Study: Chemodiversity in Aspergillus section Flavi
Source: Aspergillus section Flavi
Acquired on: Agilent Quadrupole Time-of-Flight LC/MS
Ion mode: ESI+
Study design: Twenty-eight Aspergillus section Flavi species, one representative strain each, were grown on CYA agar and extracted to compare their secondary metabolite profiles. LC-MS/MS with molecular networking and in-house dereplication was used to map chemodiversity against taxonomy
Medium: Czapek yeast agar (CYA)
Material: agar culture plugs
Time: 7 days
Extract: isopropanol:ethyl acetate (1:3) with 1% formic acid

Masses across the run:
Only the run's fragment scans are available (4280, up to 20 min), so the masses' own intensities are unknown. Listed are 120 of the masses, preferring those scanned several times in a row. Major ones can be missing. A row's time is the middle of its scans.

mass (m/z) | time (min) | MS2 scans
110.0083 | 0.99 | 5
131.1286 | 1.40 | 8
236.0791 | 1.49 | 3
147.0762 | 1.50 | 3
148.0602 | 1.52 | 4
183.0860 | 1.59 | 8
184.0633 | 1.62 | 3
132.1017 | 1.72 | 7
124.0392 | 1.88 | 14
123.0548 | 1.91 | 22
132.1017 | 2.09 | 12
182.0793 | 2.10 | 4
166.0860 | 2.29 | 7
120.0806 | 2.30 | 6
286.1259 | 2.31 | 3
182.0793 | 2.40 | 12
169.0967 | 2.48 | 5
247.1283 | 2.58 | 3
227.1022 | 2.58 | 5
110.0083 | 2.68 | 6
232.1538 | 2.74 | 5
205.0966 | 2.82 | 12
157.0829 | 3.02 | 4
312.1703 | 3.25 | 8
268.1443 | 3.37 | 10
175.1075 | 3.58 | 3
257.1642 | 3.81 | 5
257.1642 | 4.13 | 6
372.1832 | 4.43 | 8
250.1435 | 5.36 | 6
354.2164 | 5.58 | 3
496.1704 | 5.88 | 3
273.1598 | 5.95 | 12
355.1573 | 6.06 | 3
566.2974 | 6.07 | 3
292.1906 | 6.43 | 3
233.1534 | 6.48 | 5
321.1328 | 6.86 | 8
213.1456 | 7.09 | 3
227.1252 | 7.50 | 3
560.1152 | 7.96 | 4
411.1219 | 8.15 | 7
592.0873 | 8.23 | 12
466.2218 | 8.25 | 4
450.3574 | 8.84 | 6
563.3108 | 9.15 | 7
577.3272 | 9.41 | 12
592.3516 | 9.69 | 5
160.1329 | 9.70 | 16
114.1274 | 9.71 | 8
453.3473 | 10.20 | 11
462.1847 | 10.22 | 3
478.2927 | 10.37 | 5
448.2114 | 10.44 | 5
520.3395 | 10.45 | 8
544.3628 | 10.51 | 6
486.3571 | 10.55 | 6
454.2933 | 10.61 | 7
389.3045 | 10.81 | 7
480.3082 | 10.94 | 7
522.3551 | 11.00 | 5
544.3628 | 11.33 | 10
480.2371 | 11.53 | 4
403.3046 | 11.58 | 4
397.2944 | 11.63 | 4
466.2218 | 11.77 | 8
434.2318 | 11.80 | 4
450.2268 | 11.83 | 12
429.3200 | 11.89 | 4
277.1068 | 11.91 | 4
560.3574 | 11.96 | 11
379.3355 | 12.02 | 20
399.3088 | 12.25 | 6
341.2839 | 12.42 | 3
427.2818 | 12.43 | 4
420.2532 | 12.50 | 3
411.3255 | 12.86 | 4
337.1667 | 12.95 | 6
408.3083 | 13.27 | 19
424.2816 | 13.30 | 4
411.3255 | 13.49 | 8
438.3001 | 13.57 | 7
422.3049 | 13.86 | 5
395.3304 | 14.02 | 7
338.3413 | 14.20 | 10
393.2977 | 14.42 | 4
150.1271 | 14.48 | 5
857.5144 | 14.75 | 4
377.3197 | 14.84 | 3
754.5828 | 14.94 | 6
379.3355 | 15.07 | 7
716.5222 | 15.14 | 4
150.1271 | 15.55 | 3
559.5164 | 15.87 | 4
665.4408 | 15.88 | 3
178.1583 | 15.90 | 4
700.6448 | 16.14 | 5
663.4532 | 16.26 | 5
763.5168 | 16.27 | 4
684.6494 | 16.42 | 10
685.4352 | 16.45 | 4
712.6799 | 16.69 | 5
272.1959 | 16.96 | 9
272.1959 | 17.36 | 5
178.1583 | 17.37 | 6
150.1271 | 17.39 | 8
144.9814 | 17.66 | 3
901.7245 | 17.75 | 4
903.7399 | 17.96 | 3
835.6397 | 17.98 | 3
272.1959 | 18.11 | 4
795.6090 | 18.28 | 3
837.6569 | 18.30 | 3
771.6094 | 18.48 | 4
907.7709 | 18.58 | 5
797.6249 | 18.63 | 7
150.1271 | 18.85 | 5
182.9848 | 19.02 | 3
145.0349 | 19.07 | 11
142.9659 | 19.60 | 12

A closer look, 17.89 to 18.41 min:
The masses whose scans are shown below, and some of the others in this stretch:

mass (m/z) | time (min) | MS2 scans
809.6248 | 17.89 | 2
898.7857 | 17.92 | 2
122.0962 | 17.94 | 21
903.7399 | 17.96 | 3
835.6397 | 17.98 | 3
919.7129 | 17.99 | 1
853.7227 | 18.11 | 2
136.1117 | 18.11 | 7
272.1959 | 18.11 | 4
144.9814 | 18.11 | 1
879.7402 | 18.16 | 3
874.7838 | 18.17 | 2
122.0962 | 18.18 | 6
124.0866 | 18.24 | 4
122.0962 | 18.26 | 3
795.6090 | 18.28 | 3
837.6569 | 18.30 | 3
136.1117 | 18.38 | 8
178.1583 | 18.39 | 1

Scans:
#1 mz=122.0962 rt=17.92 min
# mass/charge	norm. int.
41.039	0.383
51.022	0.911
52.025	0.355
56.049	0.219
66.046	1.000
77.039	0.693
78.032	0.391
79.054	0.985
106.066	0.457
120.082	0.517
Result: Ion C8H12N+, likely [M+H]+ of C8H11N; structure open. Estimated probability 0.95.
Assigned peaks: 41.039 C3H5+ loss of C5H7N; 51.022 C4H3+ loss of C4H9N; 56.049 C3H6N+ loss of C5H6; 77.039 C6H5+ loss of C2H7N; 79.054 C6H7+ loss of C2H5N
Candidates for C8H11N [M+H]+, with the chance of each: 2,4,6-Trimethylpyridine, Cc1cc(C)nc(C)c1 (0.28); 2,3,6-trimethylpyridine, Cc1ccc(C)c(C)n1 (0.06); 2,3,5-Trimethylpyridine, Cc1cnc(C)c(C)c1 (0.04); not listed (0.62)

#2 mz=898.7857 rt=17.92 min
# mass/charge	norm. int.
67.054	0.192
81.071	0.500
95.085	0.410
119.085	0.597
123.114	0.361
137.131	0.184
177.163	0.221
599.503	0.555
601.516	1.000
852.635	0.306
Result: Lipid: TG 54:5 (C57H100O6, [M+NH4]+).
Assigned peaks: 67.054 C5H7+; 81.071 C6H9+; 95.085 C7H11+; 119.085 C9H11+; 177.163 C13H21+; 599.503 C39H67O4+; 601.516 C39H69O4+

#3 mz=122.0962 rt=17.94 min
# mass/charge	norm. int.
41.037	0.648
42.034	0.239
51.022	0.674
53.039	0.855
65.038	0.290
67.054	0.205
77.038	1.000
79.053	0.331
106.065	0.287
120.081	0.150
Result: Composition C8H12N+; not identified further. Estimated probability 1.00.
Assigned peaks: 42.034 C2H4N+ loss of C6H8; 51.022 C4H3+ loss of C4H9N; 53.039 C4H5+ loss of C4H7N; 65.038 C5H5+ loss of C3H7N; 67.054 C5H7+ loss of C3H5N; 77.038 C6H5+ loss of C2H7N; 79.053 C6H7+ loss of C2H5N; 106.065 C7H8N+ loss of CH4

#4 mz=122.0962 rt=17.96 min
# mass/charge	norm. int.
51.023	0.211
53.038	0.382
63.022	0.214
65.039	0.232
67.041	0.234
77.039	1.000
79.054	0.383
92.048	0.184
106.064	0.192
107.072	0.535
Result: Ion C8H12N+, likely [M+H]+ of C8H11N; structure open. Estimated probability 0.98.
Assigned peaks: 51.023 C4H3+ loss of C4H9N; 53.038 C4H5+ loss of C4H7N; 63.022 C5H3+ loss of C3H9N; 65.039 C5H5+ loss of C3H7N; 77.039 C6H5+ loss of C2H7N; 79.054 C6H7+ loss of C2H5N; 92.048 C6H6N+ loss of C2H6; 106.064 C7H8N+ loss of CH4; 107.072 C7H9N+•
Candidates for C8H11N [M+H]+, with the chance of each: 2,4,6-Trimethylpyridine, Cc1cc(C)nc(C)c1 (0.16); 2,3,5-Trimethylpyridine, Cc1cnc(C)c(C)c1 (0.09); 2,3,6-trimethylpyridine, Cc1ccc(C)c(C)n1 (0.09); 2,4,5-trimethylpyridine, Cc1cc(C)c(C)cn1 (0.03); not listed (0.63)

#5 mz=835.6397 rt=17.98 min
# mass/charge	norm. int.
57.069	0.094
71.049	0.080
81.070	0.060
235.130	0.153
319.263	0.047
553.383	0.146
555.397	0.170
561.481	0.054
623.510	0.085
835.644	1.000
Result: Small ions: 81.070 C6H9+, 57.069 C4H9+.

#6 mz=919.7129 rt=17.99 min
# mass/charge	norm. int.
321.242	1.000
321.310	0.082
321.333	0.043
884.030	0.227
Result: Appears at about the same time as scan 2, and together they fit one molecule, C57H100O6, as [M+NH4]+ there and [M+K]+ here. So this ion is probably C57H100KO6+.
Assigned peaks: 321.242 C20H33O3+

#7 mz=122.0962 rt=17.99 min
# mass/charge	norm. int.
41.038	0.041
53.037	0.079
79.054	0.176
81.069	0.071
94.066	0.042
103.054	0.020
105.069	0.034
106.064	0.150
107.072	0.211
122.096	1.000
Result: Composition C8H12N+; not identified further. Estimated probability 1.00. Class: Pyridines and derivatives.
Assigned peaks: 41.038 C3H5+ loss of C5H7N; 79.054 C6H7+ loss of C2H5N; 81.069 C6H9+ loss of C2H3N; 94.066 C6H8N+ loss of C2H4; 105.069 C8H9+ loss of NH3; 106.064 C7H8N+ loss of CH4; 107.072 C7H9N+•; 122.096 C8H12N+ (precursor)

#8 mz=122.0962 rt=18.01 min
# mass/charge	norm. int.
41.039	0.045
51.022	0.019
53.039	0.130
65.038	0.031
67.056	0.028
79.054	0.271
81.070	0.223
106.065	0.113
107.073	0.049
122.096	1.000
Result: Composition C8H12N+; not identified further. Estimated probability 1.00. Class: Pyridines and derivatives.
Assigned peaks: 41.039 C3H5+ loss of C5H7N; 51.022 C4H3+ loss of C4H9N; 53.039 C4H5+ loss of C4H7N; 65.038 C5H5+ loss of C3H7N; 79.054 C6H7+ loss of C2H5N; 81.070 C6H9+ loss of C2H3N; 106.065 C7H8N+ loss of CH4; 107.073 C7H9N+•; 122.096 C8H12N+ (precursor)

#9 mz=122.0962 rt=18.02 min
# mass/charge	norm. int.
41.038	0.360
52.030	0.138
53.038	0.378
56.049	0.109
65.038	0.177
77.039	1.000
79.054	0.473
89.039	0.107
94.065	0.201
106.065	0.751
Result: Ion C8H12N+, likely [M+H]+ of C8H11N; structure open. Estimated probability 0.97. Class: Pyridines and derivatives.
Assigned peaks: 41.038 C3H5+ loss of C5H7N; 53.038 C4H5+ loss of C4H7N; 56.049 C3H6N+ loss of C5H6; 65.038 C5H5+ loss of C3H7N; 77.039 C6H5+ loss of C2H7N; 79.054 C6H7+ loss of C2H5N; 94.065 C6H8N+ loss of C2H4; 106.065 C7H8N+ loss of CH4
Candidates for C8H11N [M+H]+, with the chance of each: 2,4,6-Trimethylpyridine, Cc1cc(C)nc(C)c1 (0.28); 2,3,6-trimethylpyridine, Cc1ccc(C)c(C)n1 (0.06); 2,3,5-Trimethylpyridine, Cc1cnc(C)c(C)c1 (0.04); not listed (0.62)

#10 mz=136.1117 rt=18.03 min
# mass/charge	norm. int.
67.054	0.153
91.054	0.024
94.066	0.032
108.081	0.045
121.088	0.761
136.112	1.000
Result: Composition C9H14N+; not identified further. Estimated probability 1.00.
Assigned peaks: 67.054 C5H7+ loss of C4H7N; 94.066 C6H8N+ loss of C3H6; 108.081 C7H10N+ loss of C2H4; 121.088 C8H11N+•; 136.112 C9H14N+ (precursor)

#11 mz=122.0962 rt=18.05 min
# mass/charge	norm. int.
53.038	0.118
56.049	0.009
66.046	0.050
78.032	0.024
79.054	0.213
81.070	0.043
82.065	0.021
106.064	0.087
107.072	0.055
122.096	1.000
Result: Composition C8H12N+; not identified further. Estimated probability 1.00. Class: Pyridines and derivatives.
Assigned peaks: 53.038 C4H5+ loss of C4H7N; 56.049 C3H6N+ loss of C5H6; 79.054 C6H7+ loss of C2H5N; 81.070 C6H9+ loss of C2H3N; 82.065 C5H8N+ loss of C3H4; 106.064 C7H8N+ loss of CH4; 107.072 C7H9N+•; 122.096 C8H12N+ (precursor)

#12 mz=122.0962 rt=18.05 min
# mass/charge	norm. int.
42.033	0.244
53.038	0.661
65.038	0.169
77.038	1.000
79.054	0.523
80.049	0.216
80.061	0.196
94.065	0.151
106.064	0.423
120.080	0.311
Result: Composition C8H12N+; not identified further. Estimated probability 1.00. Class: Pyridines and derivatives.
Assigned peaks: 42.033 C2H4N+ loss of C6H8; 53.038 C4H5+ loss of C4H7N; 65.038 C5H5+ loss of C3H7N; 77.038 C6H5+ loss of C2H7N; 79.054 C6H7+ loss of C2H5N; 80.049 C5H6N+ loss of C3H6; 94.065 C6H8N+ loss of C2H4

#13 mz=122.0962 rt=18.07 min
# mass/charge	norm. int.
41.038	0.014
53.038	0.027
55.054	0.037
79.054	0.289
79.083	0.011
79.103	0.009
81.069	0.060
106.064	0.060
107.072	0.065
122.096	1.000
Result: Ion C8H12N+, likely [M+H]+ of C8H11N; structure open. Estimated probability 0.98. Class: Pyridines and derivatives.
Assigned peaks: 41.038 C3H5+ loss of C5H7N; 53.038 C4H5+ loss of C4H7N; 55.054 C4H7+ loss of C4H5N; 79.054 C6H7+ loss of C2H5N; 81.069 C6H9+ loss of C2H3N; 106.064 C7H8N+ loss of CH4; 107.072 C7H9N+•; 122.096 C8H12N+ (precursor)
Candidates for C8H11N [M+H]+, with the chance of each: 2,4,6-Trimethylpyridine, Cc1cc(C)nc(C)c1 (0.48); 2,3,6-trimethylpyridine, Cc1ccc(C)c(C)n1 (0.06); not listed (0.46)

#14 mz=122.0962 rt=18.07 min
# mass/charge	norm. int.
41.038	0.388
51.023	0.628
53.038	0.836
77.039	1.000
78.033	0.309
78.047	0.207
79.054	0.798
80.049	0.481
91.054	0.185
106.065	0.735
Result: Composition C8H12N+; not identified further. Estimated probability 1.00. Class: Pyridines and derivatives.
Assigned peaks: 41.038 C3H5+ loss of C5H7N; 51.023 C4H3+ loss of C4H9N; 53.038 C4H5+ loss of C4H7N; 77.039 C6H5+ loss of C2H7N; 78.033 C5H4N+ loss of C3H8; 78.047 C6H6+•; 79.054 C6H7+ loss of C2H5N; 80.049 C5H6N+ loss of C3H6; 91.054 C7H7+ loss of CH5N; 106.065 C7H8N+ loss of CH4

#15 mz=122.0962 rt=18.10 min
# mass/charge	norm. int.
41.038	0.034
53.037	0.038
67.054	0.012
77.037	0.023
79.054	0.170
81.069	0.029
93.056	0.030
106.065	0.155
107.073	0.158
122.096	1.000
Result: Ion C8H12N+, likely [M+H]+ of C8H11N; structure open. Estimated probability 0.98. Class: Pyridines and derivatives.
Assigned peaks: 41.038 C3H5+ loss of C5H7N; 67.054 C5H7+ loss of C3H5N; 79.054 C6H7+ loss of C2H5N; 81.069 C6H9+ loss of C2H3N; 106.065 C7H8N+ loss of CH4; 107.073 C7H9N+•; 122.096 C8H12N+ (precursor)
Candidates for C8H11N [M+H]+, with the chance of each: 2,4,6-Trimethylpyridine, Cc1cc(C)nc(C)c1 (0.48); 2,3,6-trimethylpyridine, Cc1ccc(C)c(C)n1 (0.06); not listed (0.46)

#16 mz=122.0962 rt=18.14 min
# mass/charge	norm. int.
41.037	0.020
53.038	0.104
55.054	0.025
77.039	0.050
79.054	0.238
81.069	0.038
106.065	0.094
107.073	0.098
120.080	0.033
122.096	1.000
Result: Ion C8H12N+, likely [M+H]+ of C8H11N; structure open. Estimated probability 0.98. Class: Pyridines and derivatives.
Assigned peaks: 53.038 C4H5+ loss of C4H7N; 55.054 C4H7+ loss of C4H5N; 77.039 C6H5+ loss of C2H7N; 79.054 C6H7+ loss of C2H5N; 81.069 C6H9+ loss of C2H3N; 106.065 C7H8N+ loss of CH4; 107.073 C7H9N+•; 122.096 C8H12N+ (precursor)
Candidates for C8H11N [M+H]+, with the chance of each: 2,4,6-Trimethylpyridine, Cc1cc(C)nc(C)c1 (0.48); 2,3,6-trimethylpyridine, Cc1ccc(C)c(C)n1 (0.06); not listed (0.46)

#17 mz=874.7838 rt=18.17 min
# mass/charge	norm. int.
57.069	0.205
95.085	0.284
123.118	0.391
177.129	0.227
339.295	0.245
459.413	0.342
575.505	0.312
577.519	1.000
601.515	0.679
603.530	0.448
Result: Lipid: TG 52:3 (C55H100O6, [M+NH4]+).
Assigned peaks: 57.069 C4H9+; 95.085 C7H11+; 577.519 C37H69O4+; 601.515 C39H69O4+

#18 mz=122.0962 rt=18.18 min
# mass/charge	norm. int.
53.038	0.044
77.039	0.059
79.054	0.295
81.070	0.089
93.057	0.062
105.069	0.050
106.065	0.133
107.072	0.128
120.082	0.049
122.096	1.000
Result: Composition C8H12N+; not identified further. Estimated probability 1.00. Class: Pyridines and derivatives.
Assigned peaks: 53.038 C4H5+ loss of C4H7N; 77.039 C6H5+ loss of C2H7N; 79.054 C6H7+ loss of C2H5N; 81.070 C6H9+ loss of C2H3N; 93.057 C6H7N+•; 105.069 C8H9+ loss of NH3; 106.065 C7H8N+ loss of CH4; 107.072 C7H9N+•; 122.096 C8H12N+ (precursor)

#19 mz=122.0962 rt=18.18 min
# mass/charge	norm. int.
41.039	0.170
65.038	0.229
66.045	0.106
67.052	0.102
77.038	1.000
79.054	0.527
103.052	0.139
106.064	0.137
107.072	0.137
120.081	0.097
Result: Ion C8H12N+, likely [M+H]+ of C8H11N; structure open. Estimated probability 0.97. Class: Pyridines and derivatives.
Assigned peaks: 41.039 C3H5+ loss of C5H7N; 65.038 C5H5+ loss of C3H7N; 77.038 C6H5+ loss of C2H7N; 79.054 C6H7+ loss of C2H5N; 107.072 C7H9N+•
Candidates for C8H11N [M+H]+, with the chance of each: 2,4,6-Trimethylpyridine, Cc1cc(C)nc(C)c1 (0.28); 2,3,6-trimethylpyridine, Cc1ccc(C)c(C)n1 (0.06); 2,3,5-Trimethylpyridine, Cc1cnc(C)c(C)c1 (0.04); not listed (0.62)

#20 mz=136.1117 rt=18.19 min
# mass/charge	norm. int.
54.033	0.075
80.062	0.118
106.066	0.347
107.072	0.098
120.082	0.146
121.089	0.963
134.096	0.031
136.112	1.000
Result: Composition C9H14N+; not identified further. Estimated probability 1.00. Class: Pyridines and derivatives.
Assigned peaks: 54.033 C3H4N+ loss of C6H10; 106.066 C7H8N+ loss of C2H6; 107.072 C7H9N+•; 121.089 C8H11N+•; 136.112 C9H14N+ (precursor)

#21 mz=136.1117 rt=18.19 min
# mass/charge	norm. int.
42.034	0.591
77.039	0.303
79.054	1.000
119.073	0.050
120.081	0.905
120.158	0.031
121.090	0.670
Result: Composition C9H14N+; not identified further. Estimated probability 1.00.
Assigned peaks: 42.034 C2H4N+ loss of C7H10; 77.039 C6H5+ loss of C3H9N; 79.054 C6H7+ loss of C3H7N; 120.081 C8H10N+ loss of CH4

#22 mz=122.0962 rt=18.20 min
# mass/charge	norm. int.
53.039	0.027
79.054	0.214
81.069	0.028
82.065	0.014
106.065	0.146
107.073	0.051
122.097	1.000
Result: Ion C8H12N+, likely [M+H]+ of C8H11N; structure open. Estimated probability 0.97. Class: Pyridines and derivatives.
Assigned peaks: 53.039 C4H5+ loss of C4H7N; 79.054 C6H7+ loss of C2H5N; 81.069 C6H9+ loss of C2H3N; 82.065 C5H8N+ loss of C3H4; 106.065 C7H8N+ loss of CH4; 107.073 C7H9N+•; 122.097 C8H12N+ (precursor)
Candidates for C8H11N [M+H]+, with the chance of each: 2,4,6-Trimethylpyridine, Cc1cc(C)nc(C)c1 (0.48); 2,3,6-trimethylpyridine, Cc1ccc(C)c(C)n1 (0.06); not listed (0.46)

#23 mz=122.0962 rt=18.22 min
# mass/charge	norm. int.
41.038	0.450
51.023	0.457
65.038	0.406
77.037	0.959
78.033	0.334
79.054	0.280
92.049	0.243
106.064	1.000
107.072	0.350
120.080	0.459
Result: Ion C8H12N+, likely [M+H]+ of C8H11N; structure open. Estimated probability 0.97. Class: Pyridines and derivatives.
Assigned peaks: 41.038 C3H5+ loss of C5H7N; 51.023 C4H3+ loss of C4H9N; 65.038 C5H5+ loss of C3H7N; 78.033 C5H4N+ loss of C3H8; 79.054 C6H7+ loss of C2H5N; 92.049 C6H6N+ loss of C2H6; 106.064 C7H8N+ loss of CH4; 107.072 C7H9N+•
Candidates for C8H11N [M+H]+, with the chance of each: 2,4,6-Trimethylpyridine, Cc1cc(C)nc(C)c1 (0.28); 2,3,6-trimethylpyridine, Cc1ccc(C)c(C)n1 (0.06); 2,3,5-Trimethylpyridine, Cc1cnc(C)c(C)c1 (0.04); not listed (0.62)

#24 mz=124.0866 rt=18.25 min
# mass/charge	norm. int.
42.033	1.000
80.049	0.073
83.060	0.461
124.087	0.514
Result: Composition C6H10N3+; not identified further. Estimated probability 1.00.
Assigned peaks: 42.033 C2H4N+ loss of C4H6N2; 80.049 C5H6N+ loss of CH4N2; 83.060 C4H7N2+ loss of C2H3N; 124.087 C6H10N3+ (precursor)

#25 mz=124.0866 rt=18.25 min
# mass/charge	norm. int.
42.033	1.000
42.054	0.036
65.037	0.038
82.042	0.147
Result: Ion C6H10N3+, likely [M+H]+ of C6H9N3; structure open. Estimated probability 0.95.
Assigned peaks: 42.033 C2H4N+ loss of C4H6N2
Candidates for C6H9N3 [M+H]+, with the chance of each: 2-amino-4,6-dimethylpyrimidine, Cc1cc(C)nc(N)n1 (0.31); not listed (0.69)

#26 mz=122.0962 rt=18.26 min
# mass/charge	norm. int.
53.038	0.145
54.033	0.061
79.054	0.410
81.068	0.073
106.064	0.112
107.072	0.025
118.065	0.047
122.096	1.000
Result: Ion C8H12N+, likely [M+H]+ of C8H11N; structure open. Estimated probability 0.96. Class: Pyridines and derivatives.
Assigned peaks: 53.038 C4H5+ loss of C4H7N; 54.033 C3H4N+ loss of C5H8; 79.054 C6H7+ loss of C2H5N; 106.064 C7H8N+ loss of CH4; 122.096 C8H12N+ (precursor)
Candidates for C8H11N [M+H]+, with the chance of each: 2,4,6-Trimethylpyridine, Cc1cc(C)nc(C)c1 (0.48); 2,3,6-trimethylpyridine, Cc1ccc(C)c(C)n1 (0.06); not listed (0.46)

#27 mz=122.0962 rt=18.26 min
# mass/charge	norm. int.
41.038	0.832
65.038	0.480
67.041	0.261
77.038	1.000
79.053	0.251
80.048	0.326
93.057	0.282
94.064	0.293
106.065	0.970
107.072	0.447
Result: Ion C8H12N+, likely [M+H]+ of C8H11N; structure open. Estimated probability 0.95. Class: Pyridines and derivatives.
Assigned peaks: 41.038 C3H5+ loss of C5H7N; 65.038 C5H5+ loss of C3H7N; 77.038 C6H5+ loss of C2H7N; 79.053 C6H7+ loss of C2H5N; 93.057 C6H7N+•; 106.065 C7H8N+ loss of CH4; 107.072 C7H9N+•
Candidates for C8H11N [M+H]+, with the chance of each: 2,4,6-Trimethylpyridine, Cc1cc(C)nc(C)c1 (0.28); 2,3,6-trimethylpyridine, Cc1ccc(C)c(C)n1 (0.06); 2,3,5-Trimethylpyridine, Cc1cnc(C)c(C)c1 (0.04); not listed (0.62)

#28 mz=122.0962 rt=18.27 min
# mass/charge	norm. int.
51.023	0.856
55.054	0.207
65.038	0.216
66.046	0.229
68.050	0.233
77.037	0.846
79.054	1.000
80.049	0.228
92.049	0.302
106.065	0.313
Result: Ion C8H12N+, likely [M+H]+ of C8H11N; structure open. Estimated probability 0.96. Class: Pyridines and derivatives.
Assigned peaks: 51.023 C4H3+ loss of C4H9N; 55.054 C4H7+ loss of C4H5N; 65.038 C5H5+ loss of C3H7N; 68.050 C4H6N+ loss of C4H6; 79.054 C6H7+ loss of C2H5N; 80.049 C5H6N+ loss of C3H6; 92.049 C6H6N+ loss of C2H6; 106.065 C7H8N+ loss of CH4
Candidates for C8H11N [M+H]+, with the chance of each: 2,4,6-Trimethylpyridine, Cc1cc(C)nc(C)c1 (0.28); 2,3,6-trimethylpyridine, Cc1ccc(C)c(C)n1 (0.06); 2,3,5-Trimethylpyridine, Cc1cnc(C)c(C)c1 (0.04); not listed (0.62)

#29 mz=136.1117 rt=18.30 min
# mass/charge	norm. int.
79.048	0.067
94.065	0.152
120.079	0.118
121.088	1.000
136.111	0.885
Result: Composition C9H14N+; not identified further. Estimated probability 1.00.
Assigned peaks: 94.065 C6H8N+ loss of C3H6; 121.088 C8H11N+•; 136.111 C9H14N+ (precursor)

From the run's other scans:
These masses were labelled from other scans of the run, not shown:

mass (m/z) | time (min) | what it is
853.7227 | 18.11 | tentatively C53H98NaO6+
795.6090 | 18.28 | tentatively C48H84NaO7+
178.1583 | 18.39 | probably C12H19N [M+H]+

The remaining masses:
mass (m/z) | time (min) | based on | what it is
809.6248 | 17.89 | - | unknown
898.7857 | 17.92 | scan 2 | TG 54:5, C57H100O6 [M+NH4]+
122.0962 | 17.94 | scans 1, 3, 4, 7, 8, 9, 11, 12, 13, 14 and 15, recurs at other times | probably C8H11N [M+H]+ (perhaps background, or a peak's tail)
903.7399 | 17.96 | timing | probably [M+Na]+ of the molecule that gives 898.7857 (TG 54:5)
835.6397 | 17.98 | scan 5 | unknown
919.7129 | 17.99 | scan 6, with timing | probably [M+K]+ of the molecule that gives 898.7857 (TG 54:5)
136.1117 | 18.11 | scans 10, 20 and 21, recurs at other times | C9H14N+ (perhaps background, or a peak's tail)
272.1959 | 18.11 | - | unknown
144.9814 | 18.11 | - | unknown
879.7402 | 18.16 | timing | probably [M+Na]+ of the molecule that gives 874.7838 (TG 52:3)
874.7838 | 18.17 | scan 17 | TG 52:3, C55H100O6 [M+NH4]+
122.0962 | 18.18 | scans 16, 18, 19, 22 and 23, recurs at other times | probably C8H11N [M+H]+ (perhaps background, or a peak's tail)
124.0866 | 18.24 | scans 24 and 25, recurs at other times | probably C6H9N3 [M+H]+ (perhaps background, or a peak's tail)
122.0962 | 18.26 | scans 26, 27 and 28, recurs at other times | probably C8H11N [M+H]+ (perhaps background, or a peak's tail)
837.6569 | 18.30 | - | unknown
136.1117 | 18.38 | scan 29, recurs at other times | C9H14N+ (perhaps background, or a peak's tail)

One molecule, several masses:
- At 17.92 min, 3 masses probably come from one molecule, TG 54:5 (C57H100O6): 898.7857 [M+NH4]+, 903.7399 [M+Na]+ and 919.7129 [M+K]+.
- At 18.17 min, 2 masses probably come from one molecule, TG 52:3 (C55H100O6): 874.7838 [M+NH4]+ and 879.7402 [M+Na]+.